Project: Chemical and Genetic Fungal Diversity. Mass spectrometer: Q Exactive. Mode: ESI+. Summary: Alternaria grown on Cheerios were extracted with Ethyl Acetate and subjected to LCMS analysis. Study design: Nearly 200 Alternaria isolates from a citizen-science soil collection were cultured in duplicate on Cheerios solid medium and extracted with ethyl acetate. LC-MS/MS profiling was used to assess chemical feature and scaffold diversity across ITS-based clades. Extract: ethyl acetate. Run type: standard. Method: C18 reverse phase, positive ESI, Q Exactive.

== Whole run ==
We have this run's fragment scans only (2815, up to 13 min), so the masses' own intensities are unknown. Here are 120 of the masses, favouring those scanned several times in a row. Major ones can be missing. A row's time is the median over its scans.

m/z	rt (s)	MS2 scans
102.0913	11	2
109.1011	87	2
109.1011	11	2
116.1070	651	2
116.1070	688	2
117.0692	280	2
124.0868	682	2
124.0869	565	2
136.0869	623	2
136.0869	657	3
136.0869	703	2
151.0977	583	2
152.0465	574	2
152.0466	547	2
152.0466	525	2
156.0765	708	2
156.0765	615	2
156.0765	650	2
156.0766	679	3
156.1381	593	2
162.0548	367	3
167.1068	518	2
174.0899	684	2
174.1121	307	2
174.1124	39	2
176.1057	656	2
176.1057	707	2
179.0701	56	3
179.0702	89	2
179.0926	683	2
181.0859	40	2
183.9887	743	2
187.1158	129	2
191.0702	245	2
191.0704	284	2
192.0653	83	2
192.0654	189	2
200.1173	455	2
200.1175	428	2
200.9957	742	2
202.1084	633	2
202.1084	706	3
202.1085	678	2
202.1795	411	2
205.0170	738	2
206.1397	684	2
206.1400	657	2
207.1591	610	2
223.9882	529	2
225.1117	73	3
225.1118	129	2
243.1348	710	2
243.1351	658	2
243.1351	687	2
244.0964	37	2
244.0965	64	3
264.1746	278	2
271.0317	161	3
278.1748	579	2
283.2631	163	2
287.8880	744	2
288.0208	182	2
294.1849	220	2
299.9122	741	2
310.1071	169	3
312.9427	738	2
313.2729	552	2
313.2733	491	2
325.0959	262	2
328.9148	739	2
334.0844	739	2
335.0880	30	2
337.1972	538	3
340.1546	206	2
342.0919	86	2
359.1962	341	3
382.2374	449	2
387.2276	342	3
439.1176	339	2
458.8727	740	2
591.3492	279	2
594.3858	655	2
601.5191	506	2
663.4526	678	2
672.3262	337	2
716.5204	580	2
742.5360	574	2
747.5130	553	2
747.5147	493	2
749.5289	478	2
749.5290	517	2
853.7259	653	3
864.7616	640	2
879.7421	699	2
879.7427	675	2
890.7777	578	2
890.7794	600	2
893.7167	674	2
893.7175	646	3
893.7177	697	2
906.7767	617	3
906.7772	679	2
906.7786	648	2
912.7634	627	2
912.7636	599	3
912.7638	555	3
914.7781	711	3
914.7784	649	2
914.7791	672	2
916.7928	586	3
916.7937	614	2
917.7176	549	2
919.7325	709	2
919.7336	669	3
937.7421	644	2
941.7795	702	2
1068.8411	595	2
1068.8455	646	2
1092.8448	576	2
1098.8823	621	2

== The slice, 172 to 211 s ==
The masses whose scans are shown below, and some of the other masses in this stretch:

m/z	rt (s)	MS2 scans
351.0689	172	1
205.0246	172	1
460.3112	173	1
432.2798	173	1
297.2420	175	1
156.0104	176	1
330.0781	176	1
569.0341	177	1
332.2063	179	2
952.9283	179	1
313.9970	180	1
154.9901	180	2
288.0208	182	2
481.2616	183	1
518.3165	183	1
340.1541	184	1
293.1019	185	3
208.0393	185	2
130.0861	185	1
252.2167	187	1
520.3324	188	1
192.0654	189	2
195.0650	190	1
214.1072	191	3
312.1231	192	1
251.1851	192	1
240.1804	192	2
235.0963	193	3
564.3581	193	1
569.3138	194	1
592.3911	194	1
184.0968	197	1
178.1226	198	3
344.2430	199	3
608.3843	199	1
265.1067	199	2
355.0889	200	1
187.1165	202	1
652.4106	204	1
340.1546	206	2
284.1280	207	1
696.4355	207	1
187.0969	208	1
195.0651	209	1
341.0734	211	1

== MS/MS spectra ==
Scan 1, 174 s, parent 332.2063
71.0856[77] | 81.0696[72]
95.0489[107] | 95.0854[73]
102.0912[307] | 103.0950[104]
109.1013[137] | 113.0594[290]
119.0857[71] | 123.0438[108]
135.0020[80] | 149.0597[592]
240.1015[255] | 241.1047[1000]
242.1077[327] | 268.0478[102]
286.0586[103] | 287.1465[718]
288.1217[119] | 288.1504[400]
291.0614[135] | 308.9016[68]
Tentative composition C16H30NO6+. A better scan would help confirm this.

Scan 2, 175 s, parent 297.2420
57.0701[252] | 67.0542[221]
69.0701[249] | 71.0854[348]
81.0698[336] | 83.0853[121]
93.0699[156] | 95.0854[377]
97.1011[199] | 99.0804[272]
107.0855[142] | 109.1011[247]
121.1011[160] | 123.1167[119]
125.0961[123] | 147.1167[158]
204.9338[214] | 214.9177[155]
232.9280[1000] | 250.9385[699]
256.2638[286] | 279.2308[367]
Composition C18H33O3+; not identified further. Confidence 0.97.
Peak formulas, by exact mass:
- 279.2308 C18H31O2+ (H2O lost)
- 147.1167 C11H15+
- 125.0961 C8H13O+
- 123.1167 C9H15+
- 121.1011 C9H13+
- 109.1011 C8H13+
- 107.0855 C8H11+
- 99.0804 C6H11O+
- 97.1011 C7H13+
- 95.0854 C7H11+
- 93.0699 C7H9+
- 83.0853 C6H11+
- 81.0698 C6H9+
- 71.0854 C5H11+
- 69.0701 C5H9+
- 67.0542 C5H7+
- 57.0701 C4H9+

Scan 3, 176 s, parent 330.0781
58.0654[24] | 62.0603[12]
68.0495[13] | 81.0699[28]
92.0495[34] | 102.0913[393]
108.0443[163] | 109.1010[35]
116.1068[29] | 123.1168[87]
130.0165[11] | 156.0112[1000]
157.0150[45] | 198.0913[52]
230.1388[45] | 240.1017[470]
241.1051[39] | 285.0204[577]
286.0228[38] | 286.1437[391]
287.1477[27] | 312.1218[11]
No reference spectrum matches. Ranked ion formulas (unconfirmed): C17H16NO4S+ 0.14. Precursor loses C2H7N to 285.0204. Low-mass fragments fit 123.1168 C9H15+, 108.0443 C6H6NO+, 102.0913 C5H12NO+.

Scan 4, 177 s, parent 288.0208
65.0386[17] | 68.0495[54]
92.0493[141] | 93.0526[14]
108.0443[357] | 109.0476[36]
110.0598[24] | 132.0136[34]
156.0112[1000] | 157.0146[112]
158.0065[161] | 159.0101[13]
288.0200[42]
[M+H]+ of C10H10ClN3O3S; best candidate, uncertain: Cc1onc(NS(=O)(=O)c2ccc(N)cc2)c1Cl. Confidence 0.67.
Peak formulas, by exact mass:
- 288.0200 C10H11ClN3O3S+ precursor
- 156.0112 C6H6NO2S+
- 108.0443 C6H6NO+
- 92.0493 C6H6N+
- 68.0495 C4H6N+
Chance of each structure for C10H10ClN3O3S [M+H]+:
- Cc1onc(NS(=O)(=O)c2ccc(N)cc2)c1Cl, p=0.67
- other, p=0.33

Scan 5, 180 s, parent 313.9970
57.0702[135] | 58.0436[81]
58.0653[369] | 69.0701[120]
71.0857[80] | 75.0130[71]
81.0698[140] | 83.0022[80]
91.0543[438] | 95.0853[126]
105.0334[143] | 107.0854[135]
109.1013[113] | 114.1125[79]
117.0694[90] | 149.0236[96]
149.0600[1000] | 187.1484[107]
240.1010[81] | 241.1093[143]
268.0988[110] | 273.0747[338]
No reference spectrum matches. Formula: undetermined. Low-mass fragments fit 109.1013 C8H13+, 107.0854 C8H11+, 95.0853 C7H11+, 91.0543 C7H7+, 81.0698 C6H9+, 71.0857 C5H11+, 69.0701 C5H9+, 58.0653 C3H8N+, 57.0702 C4H9+.

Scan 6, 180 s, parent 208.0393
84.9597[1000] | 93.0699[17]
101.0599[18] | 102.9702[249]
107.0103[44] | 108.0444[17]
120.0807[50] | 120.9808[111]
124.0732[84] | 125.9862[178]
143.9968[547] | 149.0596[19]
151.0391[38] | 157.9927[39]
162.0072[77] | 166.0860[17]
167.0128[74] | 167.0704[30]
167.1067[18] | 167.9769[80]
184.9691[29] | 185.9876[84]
Reads as calcium adduct ion (CaC7H10N3O2+). Confidence 0.63.

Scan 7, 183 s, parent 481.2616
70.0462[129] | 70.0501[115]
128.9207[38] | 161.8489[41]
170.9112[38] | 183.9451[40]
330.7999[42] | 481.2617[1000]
Composition C20H42NaO11+; not identified further. This ion alone may not settle the call.

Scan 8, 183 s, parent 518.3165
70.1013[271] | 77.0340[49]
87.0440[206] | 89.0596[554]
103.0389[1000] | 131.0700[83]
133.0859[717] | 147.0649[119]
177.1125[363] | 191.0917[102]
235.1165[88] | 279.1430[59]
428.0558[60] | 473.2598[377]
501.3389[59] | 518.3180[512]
Ion C22H48NO12+, likely [M+NH4]+ of C22H44O12; structure open. Confidence 0.92.
Peak formulas, by exact mass:
- 518.3180 C22H48NO12+ precursor
- 473.2598 C20H41O12+ (C2H7N lost)
- 279.1430 C12H23O7+
- 235.1165 C10H19O6+
- 191.0917 C8H15O5+
- 177.1125 C8H17O4+
- 147.0649 C6H11O4+
- 133.0859 C6H13O3+
- 131.0700 C6H11O3+
- 103.0389 C4H7O3+
- 89.0596 C4H9O2+
- 87.0440 C4H7O2+
Chance of each structure for C22H44O12 [M+NH4]+:
- CCOC(=O)COCCOCCOCCOCCOCCOCCOCCOCCOCCO (in silico), p=0.20
- COC(=O)CCOCCOCCOCCOCCOCCOCCOCCOCCOCCO, p=0.03
- other, p=0.77

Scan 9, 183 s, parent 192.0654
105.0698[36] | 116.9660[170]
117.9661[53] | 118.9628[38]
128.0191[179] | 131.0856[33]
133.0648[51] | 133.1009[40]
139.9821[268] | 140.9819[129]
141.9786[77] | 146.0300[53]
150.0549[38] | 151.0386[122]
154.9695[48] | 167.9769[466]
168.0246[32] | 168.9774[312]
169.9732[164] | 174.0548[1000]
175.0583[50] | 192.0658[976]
Composition C10H10NO3+; not identified further.

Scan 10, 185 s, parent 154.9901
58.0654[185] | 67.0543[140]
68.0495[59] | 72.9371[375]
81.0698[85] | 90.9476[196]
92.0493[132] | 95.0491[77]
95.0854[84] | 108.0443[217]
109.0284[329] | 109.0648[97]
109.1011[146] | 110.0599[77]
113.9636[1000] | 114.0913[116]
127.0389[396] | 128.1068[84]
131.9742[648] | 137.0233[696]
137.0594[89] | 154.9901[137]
Reads as iron adduct ion (FeC4H7N2O+). Confidence 0.93.

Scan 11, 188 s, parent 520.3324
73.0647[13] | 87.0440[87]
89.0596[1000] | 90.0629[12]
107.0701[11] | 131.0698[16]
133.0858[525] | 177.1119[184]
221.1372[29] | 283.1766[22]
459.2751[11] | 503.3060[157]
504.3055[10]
[M+NH4]+, C22H46O12, C(COCCOCCOCCOCCO)OCCOCCOCCOCCOCCOCCO, undecaethylene glycol [level 2].
Peak formulas, by exact mass:
- 503.3060 C22H47O12+ (NH3 lost)
- 221.1372 C10H21O5+
- 177.1119 C8H17O4+
- 133.0858 C6H13O3+
- 131.0698 C6H11O3+
- 89.0596 C4H9O2+
- 87.0440 C4H7O2+
- 73.0647 C4H9O+

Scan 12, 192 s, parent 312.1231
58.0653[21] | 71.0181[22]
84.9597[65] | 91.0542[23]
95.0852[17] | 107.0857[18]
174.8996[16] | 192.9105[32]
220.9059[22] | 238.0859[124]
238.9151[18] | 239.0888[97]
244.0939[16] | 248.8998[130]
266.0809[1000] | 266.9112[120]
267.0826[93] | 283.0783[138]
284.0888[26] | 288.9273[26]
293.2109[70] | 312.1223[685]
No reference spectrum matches. Ranked ion formulas (unconfirmed): C18H18NO4+ 0.31. Precursor loses C2H6O to 266.0809.

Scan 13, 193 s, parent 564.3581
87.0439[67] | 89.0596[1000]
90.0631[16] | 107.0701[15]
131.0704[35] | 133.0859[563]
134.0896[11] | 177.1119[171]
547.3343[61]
Level 2: dodecaethylene glycol | C24H50O13 | [M+NH4]+ | OCCOCCOCCOCCOCCOCCOCCOCCOCCOCCOCCOCCO.
Peak formulas, by exact mass:
- 177.1119 C8H17O4+
- 133.0859 C6H13O3+
- 131.0704 C6H11O3+
- 89.0596 C4H9O2+
- 87.0439 C4H7O2+

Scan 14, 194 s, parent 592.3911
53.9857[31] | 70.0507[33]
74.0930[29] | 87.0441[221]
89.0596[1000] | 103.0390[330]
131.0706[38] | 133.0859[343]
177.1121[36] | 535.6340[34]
Ion C26H58NO13+, likely [M+NH4]+ of C26H54O13; structure open. Confidence 0.80.
Peak formulas, by exact mass:
- 133.0859 C6H13O3+
- 103.0390 C4H7O3+
- 89.0596 C4H9O2+
- 87.0441 C4H7O2+
Chance of each structure for C26H54O13 [M+NH4]+:
- CCOCCOCCOCCOCCOCCOCCOCCOCCOCCOCCOCCOCCO, p=0.16
- OCCOCCOCCOCCOCCOCCCCOCCOCCOCCOCCOCCOCCO, p=0.09
- other, p=0.75

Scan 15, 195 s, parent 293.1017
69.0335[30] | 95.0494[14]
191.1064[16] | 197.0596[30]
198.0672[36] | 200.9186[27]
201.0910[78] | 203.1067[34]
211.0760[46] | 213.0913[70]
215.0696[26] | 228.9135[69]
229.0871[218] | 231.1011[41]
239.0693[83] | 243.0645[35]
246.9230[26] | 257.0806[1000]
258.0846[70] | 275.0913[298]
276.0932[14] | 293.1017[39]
Putatively Altenuene (C15H16O6, [M+H]+): COc1cc(O)c2c(c1)C1=CC(O)C(O)CC1(C)OC2=O.
Peak formulas, by exact mass:
- 293.1017 C15H17O6+ precursor
- 275.0913 C15H15O5+ (H2O lost)
- 257.0806 C15H13O4+ (2 H2O lost)
- 239.0693 C15H11O3+ (3 H2O lost)
- 231.1011 C14H15O3+ (CH2O3 lost)
- 215.0696 C13H11O3+ (C2H6O3 lost)
- 213.0913 C14H13O2+ (CH4O4 lost)
- 211.0760 C14H11O2+
- 203.1067 C13H15O2+ (C2H2O4 lost)
- 201.0910 C13H13O2+ (C2H4O4 lost)
- 197.0596 C13H9O2+
- 191.1064 C12H15O2+
- 69.0335 C4H5O+

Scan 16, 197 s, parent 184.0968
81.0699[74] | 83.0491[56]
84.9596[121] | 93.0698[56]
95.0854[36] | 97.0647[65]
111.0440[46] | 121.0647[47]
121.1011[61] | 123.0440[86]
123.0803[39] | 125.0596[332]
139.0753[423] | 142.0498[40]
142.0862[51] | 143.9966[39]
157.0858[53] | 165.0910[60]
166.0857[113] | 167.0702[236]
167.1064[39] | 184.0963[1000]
Composition C9H14NO3+; not identified further. Confidence 1.00.
Peak formulas, by exact mass:
- 184.0963 C9H14NO3+ precursor
- 167.0702 C9H11O3+ (NH3 lost)
- 166.0857 C9H12NO2+ (H2O lost)
- 157.0858 C8H13O3+ (HCN lost)
- 142.0862 C7H12NO2+ (C2H2O lost)
- 142.0498 C6H8NO3+ (C3H6 lost)
- 139.0753 C8H11O2+ (CH3NO lost)
- 125.0596 C7H9O2+ (C2H5NO lost)
- 123.0803 C8H11O+ (CH3NO2 lost)
- 123.0440 C7H7O2+ (C2H7NO lost)
- 121.0647 C8H9O+ (CH5NO2 lost)
- 111.0440 C6H7O2+ (C3H7NO lost)
- 97.0647 C6H9O+ (C3H5NO2 lost)
- 95.0854 C7H11+ (C2H3NO3 lost)
- 93.0698 C7H9+ (C2H5NO3 lost)
- 83.0491 C5H7O+
- 81.0699 C6H9+

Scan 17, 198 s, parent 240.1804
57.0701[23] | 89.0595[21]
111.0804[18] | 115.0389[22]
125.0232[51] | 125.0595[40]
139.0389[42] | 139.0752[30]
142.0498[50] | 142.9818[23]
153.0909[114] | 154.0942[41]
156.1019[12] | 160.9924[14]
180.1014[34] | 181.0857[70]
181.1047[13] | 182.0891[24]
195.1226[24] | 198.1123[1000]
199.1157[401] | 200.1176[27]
Tentative composition C10H26NO5+. The call may need more than this one scan. Much of the strong signal is not assigned to this ion.

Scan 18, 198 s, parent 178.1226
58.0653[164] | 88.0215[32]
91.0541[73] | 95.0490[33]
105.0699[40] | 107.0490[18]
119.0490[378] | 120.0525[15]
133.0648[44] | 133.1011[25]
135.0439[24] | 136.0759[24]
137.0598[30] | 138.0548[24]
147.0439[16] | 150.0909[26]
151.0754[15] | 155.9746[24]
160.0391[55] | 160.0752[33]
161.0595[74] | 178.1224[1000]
Composition C11H16NO+; not identified further. Confidence 0.96.
Peak formulas, by exact mass:
- 178.1224 C11H16NO+ precursor
- 150.0909 C9H12NO+ (C2H4 lost)
- 136.0759 C8H10NO+ (C3H6 lost)
- 133.1011 C10H13+ (CH3NO lost)
- 133.0648 C9H9O+ (C2H7N lost)
- 119.0490 C8H7O+ (C3H9N lost)
- 107.0490 C7H7O+ (C4H9N lost)
- 105.0699 C8H9+ (C3H7NO lost)
- 95.0490 C6H7O+ (C5H9N lost)
- 91.0541 C7H7+ (C4H9NO lost)
- 58.0653 C3H8N+
Chance of each structure for C11H16NO [M]+:
- (2-formylphenyl)methyl-trimethylazanium, C[N+](C)(C)Cc1ccccc1C=O, p=0.25
- trimethyl(phenacyl)azanium, C[N+](C)(C)CC(=O)c1ccccc1, p=0.04
- (3-formylphenyl)methyl-trimethylazanium, C[N+](C)(C)Cc1cccc(C=O)c1, p=0.03
- other, p=0.68

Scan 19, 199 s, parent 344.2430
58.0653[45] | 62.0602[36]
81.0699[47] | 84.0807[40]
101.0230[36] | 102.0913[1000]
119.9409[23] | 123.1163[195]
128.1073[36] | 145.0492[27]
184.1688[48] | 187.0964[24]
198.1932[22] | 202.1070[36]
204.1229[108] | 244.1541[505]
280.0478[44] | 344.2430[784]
Ion C18H34NO5+, likely [M+H]+ of C18H33NO5; structure open. Confidence 0.95.
Peak formulas, by exact mass:
- 344.2430 C18H34NO5+ precursor
- 244.1541 C12H22NO4+
- 204.1229 C9H18NO4+
- 184.1688 C11H22NO+
- 123.1163 C9H15+
- 102.0913 C5H12NO+
- 84.0807 C5H10N+
- 81.0699 C6H9+
- 58.0653 C3H8N+
Chance of each structure for C18H33NO5 [M+H]+:
- CCCOC(=O)CCC(=O)OC1CC(C)(C)N(CCO)C(C)(C)C1 (in silico), p=0.07
- CC(C)OC(=O)CCC(=O)OC1CC(C)(C)N(CCO)C(C)(C)C1 (in silico), p=0.04
- other, p=0.89

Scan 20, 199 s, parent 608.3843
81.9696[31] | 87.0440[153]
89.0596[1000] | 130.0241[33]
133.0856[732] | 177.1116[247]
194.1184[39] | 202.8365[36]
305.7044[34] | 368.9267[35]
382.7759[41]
C26H54O14, seen as [M+NH4]+; assigned to HO-PEG13-OH, OCCOCCOCCOCCOCCOCCOCCOCCOCCOCCOCCOCCOCCO. Confidence 0.96.
Peak formulas, by exact mass:
- 177.1116 C8H17O4+
- 133.0856 C6H13O3+
- 89.0596 C4H9O2+
- 87.0440 C4H7O2+
Chance of each structure for C26H54O14 [M+NH4]+:
- HO-PEG13-OH, OCCOCCOCCOCCOCCOCCOCCOCCOCCOCCOCCOCCOCCO, p=0.96
- other, p=0.04

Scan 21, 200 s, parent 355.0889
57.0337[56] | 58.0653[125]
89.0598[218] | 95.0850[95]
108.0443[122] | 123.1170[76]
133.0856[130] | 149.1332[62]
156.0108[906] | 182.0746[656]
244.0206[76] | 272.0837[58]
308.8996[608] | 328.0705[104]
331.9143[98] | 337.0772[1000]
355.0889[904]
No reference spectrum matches. Ranked ion formulas (unconfirmed): C14H19N4O3S2+ 0.39. Low-mass fragments fit 133.0856 C6H13O3+, 123.1170 C9H15+, 108.0443 C6H6NO+, 95.0850 C7H11+, 89.0598 C4H9O2+, 58.0653 C3H8N+, 57.0337 C3H5O+.

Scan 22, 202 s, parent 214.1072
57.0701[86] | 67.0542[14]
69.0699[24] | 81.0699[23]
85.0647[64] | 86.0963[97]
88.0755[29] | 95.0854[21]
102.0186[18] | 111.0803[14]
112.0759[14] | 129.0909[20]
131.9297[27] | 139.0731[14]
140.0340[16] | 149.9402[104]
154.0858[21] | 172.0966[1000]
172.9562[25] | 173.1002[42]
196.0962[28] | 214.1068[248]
Composition C10H16NO4+; not identified further. Confidence 1.00.
Peak formulas, by exact mass:
- 214.1068 C10H16NO4+ precursor
- 172.0966 C8H14NO3+ (C2H2O lost)
- 86.0963 C5H12N+
- 85.0647 C5H9O+
- 57.0701 C4H9+

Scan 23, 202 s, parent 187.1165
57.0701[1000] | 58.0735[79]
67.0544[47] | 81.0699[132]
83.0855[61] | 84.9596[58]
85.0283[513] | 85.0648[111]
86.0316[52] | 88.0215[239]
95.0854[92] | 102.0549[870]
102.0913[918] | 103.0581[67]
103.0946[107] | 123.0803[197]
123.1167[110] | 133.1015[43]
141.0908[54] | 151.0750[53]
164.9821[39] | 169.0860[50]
Ion C9H16NO3+, likely [M+H]+ of C9H15NO3; structure open. The selected precursor is its M+1 isotope peak. Confidence 0.71.

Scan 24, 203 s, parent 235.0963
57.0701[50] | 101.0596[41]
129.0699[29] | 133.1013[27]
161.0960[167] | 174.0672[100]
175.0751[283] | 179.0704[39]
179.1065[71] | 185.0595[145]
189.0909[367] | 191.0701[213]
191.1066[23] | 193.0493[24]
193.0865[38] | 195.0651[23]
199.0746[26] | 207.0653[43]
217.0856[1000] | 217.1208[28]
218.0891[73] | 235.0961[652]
Ion C13H15O4+, likely [M+H]+ of C13H14O4; structure open. Confidence 0.84.
Peak formulas, by exact mass:
- 235.0961 C13H15O4+ precursor
- 217.0856 C13H13O3+ (H2O lost)
- 207.0653 C11H11O4+ (C2H4 lost)
- 191.0701 C11H11O3+ (C2H4O lost)
- 189.0909 C12H13O2+ (CH2O2 lost)
- 185.0595 C12H9O2+
- 179.1065 C11H15O2+ (C2O2 lost)
- 175.0751 C11H11O2+ (C2H4O2 lost)
- 174.0672 C11H10O2+•
- 161.0960 C11H13O+ (C2H2O3 lost)
- 101.0596 C5H9O2+
- 57.0701 C4H9+

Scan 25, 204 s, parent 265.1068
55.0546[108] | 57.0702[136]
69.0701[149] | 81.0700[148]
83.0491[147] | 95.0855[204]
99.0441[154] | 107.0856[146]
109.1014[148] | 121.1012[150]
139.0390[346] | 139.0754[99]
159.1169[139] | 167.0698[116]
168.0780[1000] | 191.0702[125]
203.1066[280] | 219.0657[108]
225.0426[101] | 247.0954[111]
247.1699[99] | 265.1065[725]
Composition C14H17O5+; not identified further. Confidence 1.00.
Peak formulas, by exact mass:
- 265.1065 C14H17O5+ precursor
- 247.0954 C14H15O4+ (H2O lost)
- 219.0657 C12H11O4+ (C2H6O lost)
- 203.1066 C13H15O2+ (CH2O3 lost)
- 191.0702 C11H11O3+ (C3H6O2 lost)
- 168.0780 C9H12O3+•
- 167.0698 C9H11O3+ (C5H6O2 lost)
- 159.1169 C12H15+
- 139.0754 C8H11O2+
- 139.0390 C7H7O3+
- 121.1012 C9H13+
- 109.1014 C8H13+
- 107.0856 C8H11+
- 99.0441 C5H7O2+
- 95.0855 C7H11+
- 83.0491 C5H7O+
- 81.0700 C6H9+
- 69.0701 C5H9+
- 57.0702 C4H9+
- 55.0546 C4H7+

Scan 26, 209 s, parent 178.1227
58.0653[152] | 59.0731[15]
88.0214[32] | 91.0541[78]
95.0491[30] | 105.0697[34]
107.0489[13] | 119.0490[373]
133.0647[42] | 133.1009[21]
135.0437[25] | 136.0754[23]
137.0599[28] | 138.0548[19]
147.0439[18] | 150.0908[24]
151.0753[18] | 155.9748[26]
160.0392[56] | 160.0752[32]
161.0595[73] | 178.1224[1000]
Composition C11H16NO+; not identified further. Confidence 0.96.
Peak formulas, by exact mass:
- 178.1224 C11H16NO+ precursor
- 150.0908 C9H12NO+ (C2H4 lost)
- 136.0754 C8H10NO+ (C3H6 lost)
- 133.1009 C10H13+ (CH3NO lost)
- 133.0647 C9H9O+ (C2H7N lost)
- 119.0490 C8H7O+ (C3H9N lost)
- 105.0697 C8H9+ (C3H7NO lost)
- 95.0491 C6H7O+ (C5H9N lost)
- 91.0541 C7H7+ (C4H9NO lost)
- 58.0653 C3H8N+
Chance of each structure for C11H16NO [M]+:
- (2-formylphenyl)methyl-trimethylazanium, C[N+](C)(C)Cc1ccccc1C=O, p=0.13
- trimethyl(phenacyl)azanium, C[N+](C)(C)CC(=O)c1ccccc1, p=0.04
- (3-formylphenyl)methyl-trimethylazanium, C[N+](C)(C)Cc1cccc(C=O)c1, p=0.03
- other, p=0.80

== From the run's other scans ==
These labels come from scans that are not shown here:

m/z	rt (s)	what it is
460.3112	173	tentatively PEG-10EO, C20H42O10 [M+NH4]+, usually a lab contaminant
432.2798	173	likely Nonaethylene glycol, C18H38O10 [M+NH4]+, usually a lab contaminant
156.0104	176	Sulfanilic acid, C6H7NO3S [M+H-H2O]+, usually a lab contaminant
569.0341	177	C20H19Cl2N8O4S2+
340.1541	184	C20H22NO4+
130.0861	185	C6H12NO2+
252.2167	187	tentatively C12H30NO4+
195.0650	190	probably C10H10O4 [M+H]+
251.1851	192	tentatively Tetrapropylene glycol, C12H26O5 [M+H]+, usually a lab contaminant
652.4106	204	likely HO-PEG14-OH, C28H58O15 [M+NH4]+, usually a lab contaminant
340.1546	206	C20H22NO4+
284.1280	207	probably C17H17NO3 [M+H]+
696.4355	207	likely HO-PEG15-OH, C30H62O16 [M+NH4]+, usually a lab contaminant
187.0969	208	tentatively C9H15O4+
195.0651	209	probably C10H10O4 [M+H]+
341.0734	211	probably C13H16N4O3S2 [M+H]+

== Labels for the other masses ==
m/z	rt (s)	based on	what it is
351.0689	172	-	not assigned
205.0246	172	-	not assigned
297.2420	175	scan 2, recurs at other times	C18H33O3+ (perhaps background, or a peak's tail)
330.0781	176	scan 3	not assigned
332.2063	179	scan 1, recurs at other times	tentatively C16H30NO6+ (perhaps background, or a peak's tail)
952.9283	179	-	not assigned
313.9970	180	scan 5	not assigned
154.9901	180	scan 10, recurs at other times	probably an iron adduct ion (perhaps background, or a peak's tail)
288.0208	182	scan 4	tentatively Cc1onc(NS(=O)(=O)c2ccc(N)cc2)c1Cl, C10H10ClN3O3S [M+H]+, often an added standard
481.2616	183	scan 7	probably C20H42NaO11+
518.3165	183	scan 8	probably C22H44O12 [M+NH4]+
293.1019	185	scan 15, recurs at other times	putatively Altenuene, C15H16O6 [M+H]+ (perhaps background, or a peak's tail)
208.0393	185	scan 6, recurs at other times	probably a calcium adduct ion (perhaps background, or a peak's tail)
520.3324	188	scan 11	putatively undecaethylene glycol, C22H46O12 [M+NH4]+, usually a lab contaminant
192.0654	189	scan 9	probably C10H10NO3+
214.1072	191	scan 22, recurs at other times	C10H16NO4+ (perhaps background, or a peak's tail)
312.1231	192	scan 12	not assigned
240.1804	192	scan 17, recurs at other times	tentatively C10H26NO5+ (the spectrum may be mixed) (perhaps background, or a peak's tail)
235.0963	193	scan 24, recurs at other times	probably C13H14O4 [M+H]+ (perhaps background, or a peak's tail)
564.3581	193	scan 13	putatively dodecaethylene glycol, C24H50O13 [M+NH4]+, usually a lab contaminant
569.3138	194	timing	probably [M+Na]+ of the molecule that gives 564.3581 (putatively dodecaethylene glycol), usually a lab contaminant
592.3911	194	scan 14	probably C26H54O13 [M+NH4]+
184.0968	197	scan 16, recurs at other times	C9H14NO3+ (perhaps background, or a peak's tail)
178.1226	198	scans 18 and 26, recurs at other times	C11H16NO+ (perhaps background, or a peak's tail)
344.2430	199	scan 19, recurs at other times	probably C18H33NO5 [M+H]+ (perhaps background, or a peak's tail)
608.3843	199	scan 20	HO-PEG13-OH, C26H54O14 [M+NH4]+, usually a lab contaminant
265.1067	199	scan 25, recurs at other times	C14H17O5+ (perhaps background, or a peak's tail)
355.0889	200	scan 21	not assigned
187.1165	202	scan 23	perhaps an isotope peak of C9H16NO3+

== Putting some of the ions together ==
- At 193 s, 2 masses probably come from one molecule, putatively dodecaethylene glycol (C24H50O13), usually a lab contaminant: 564.3581 [M+NH4]+ and 569.3138 [M+Na]+.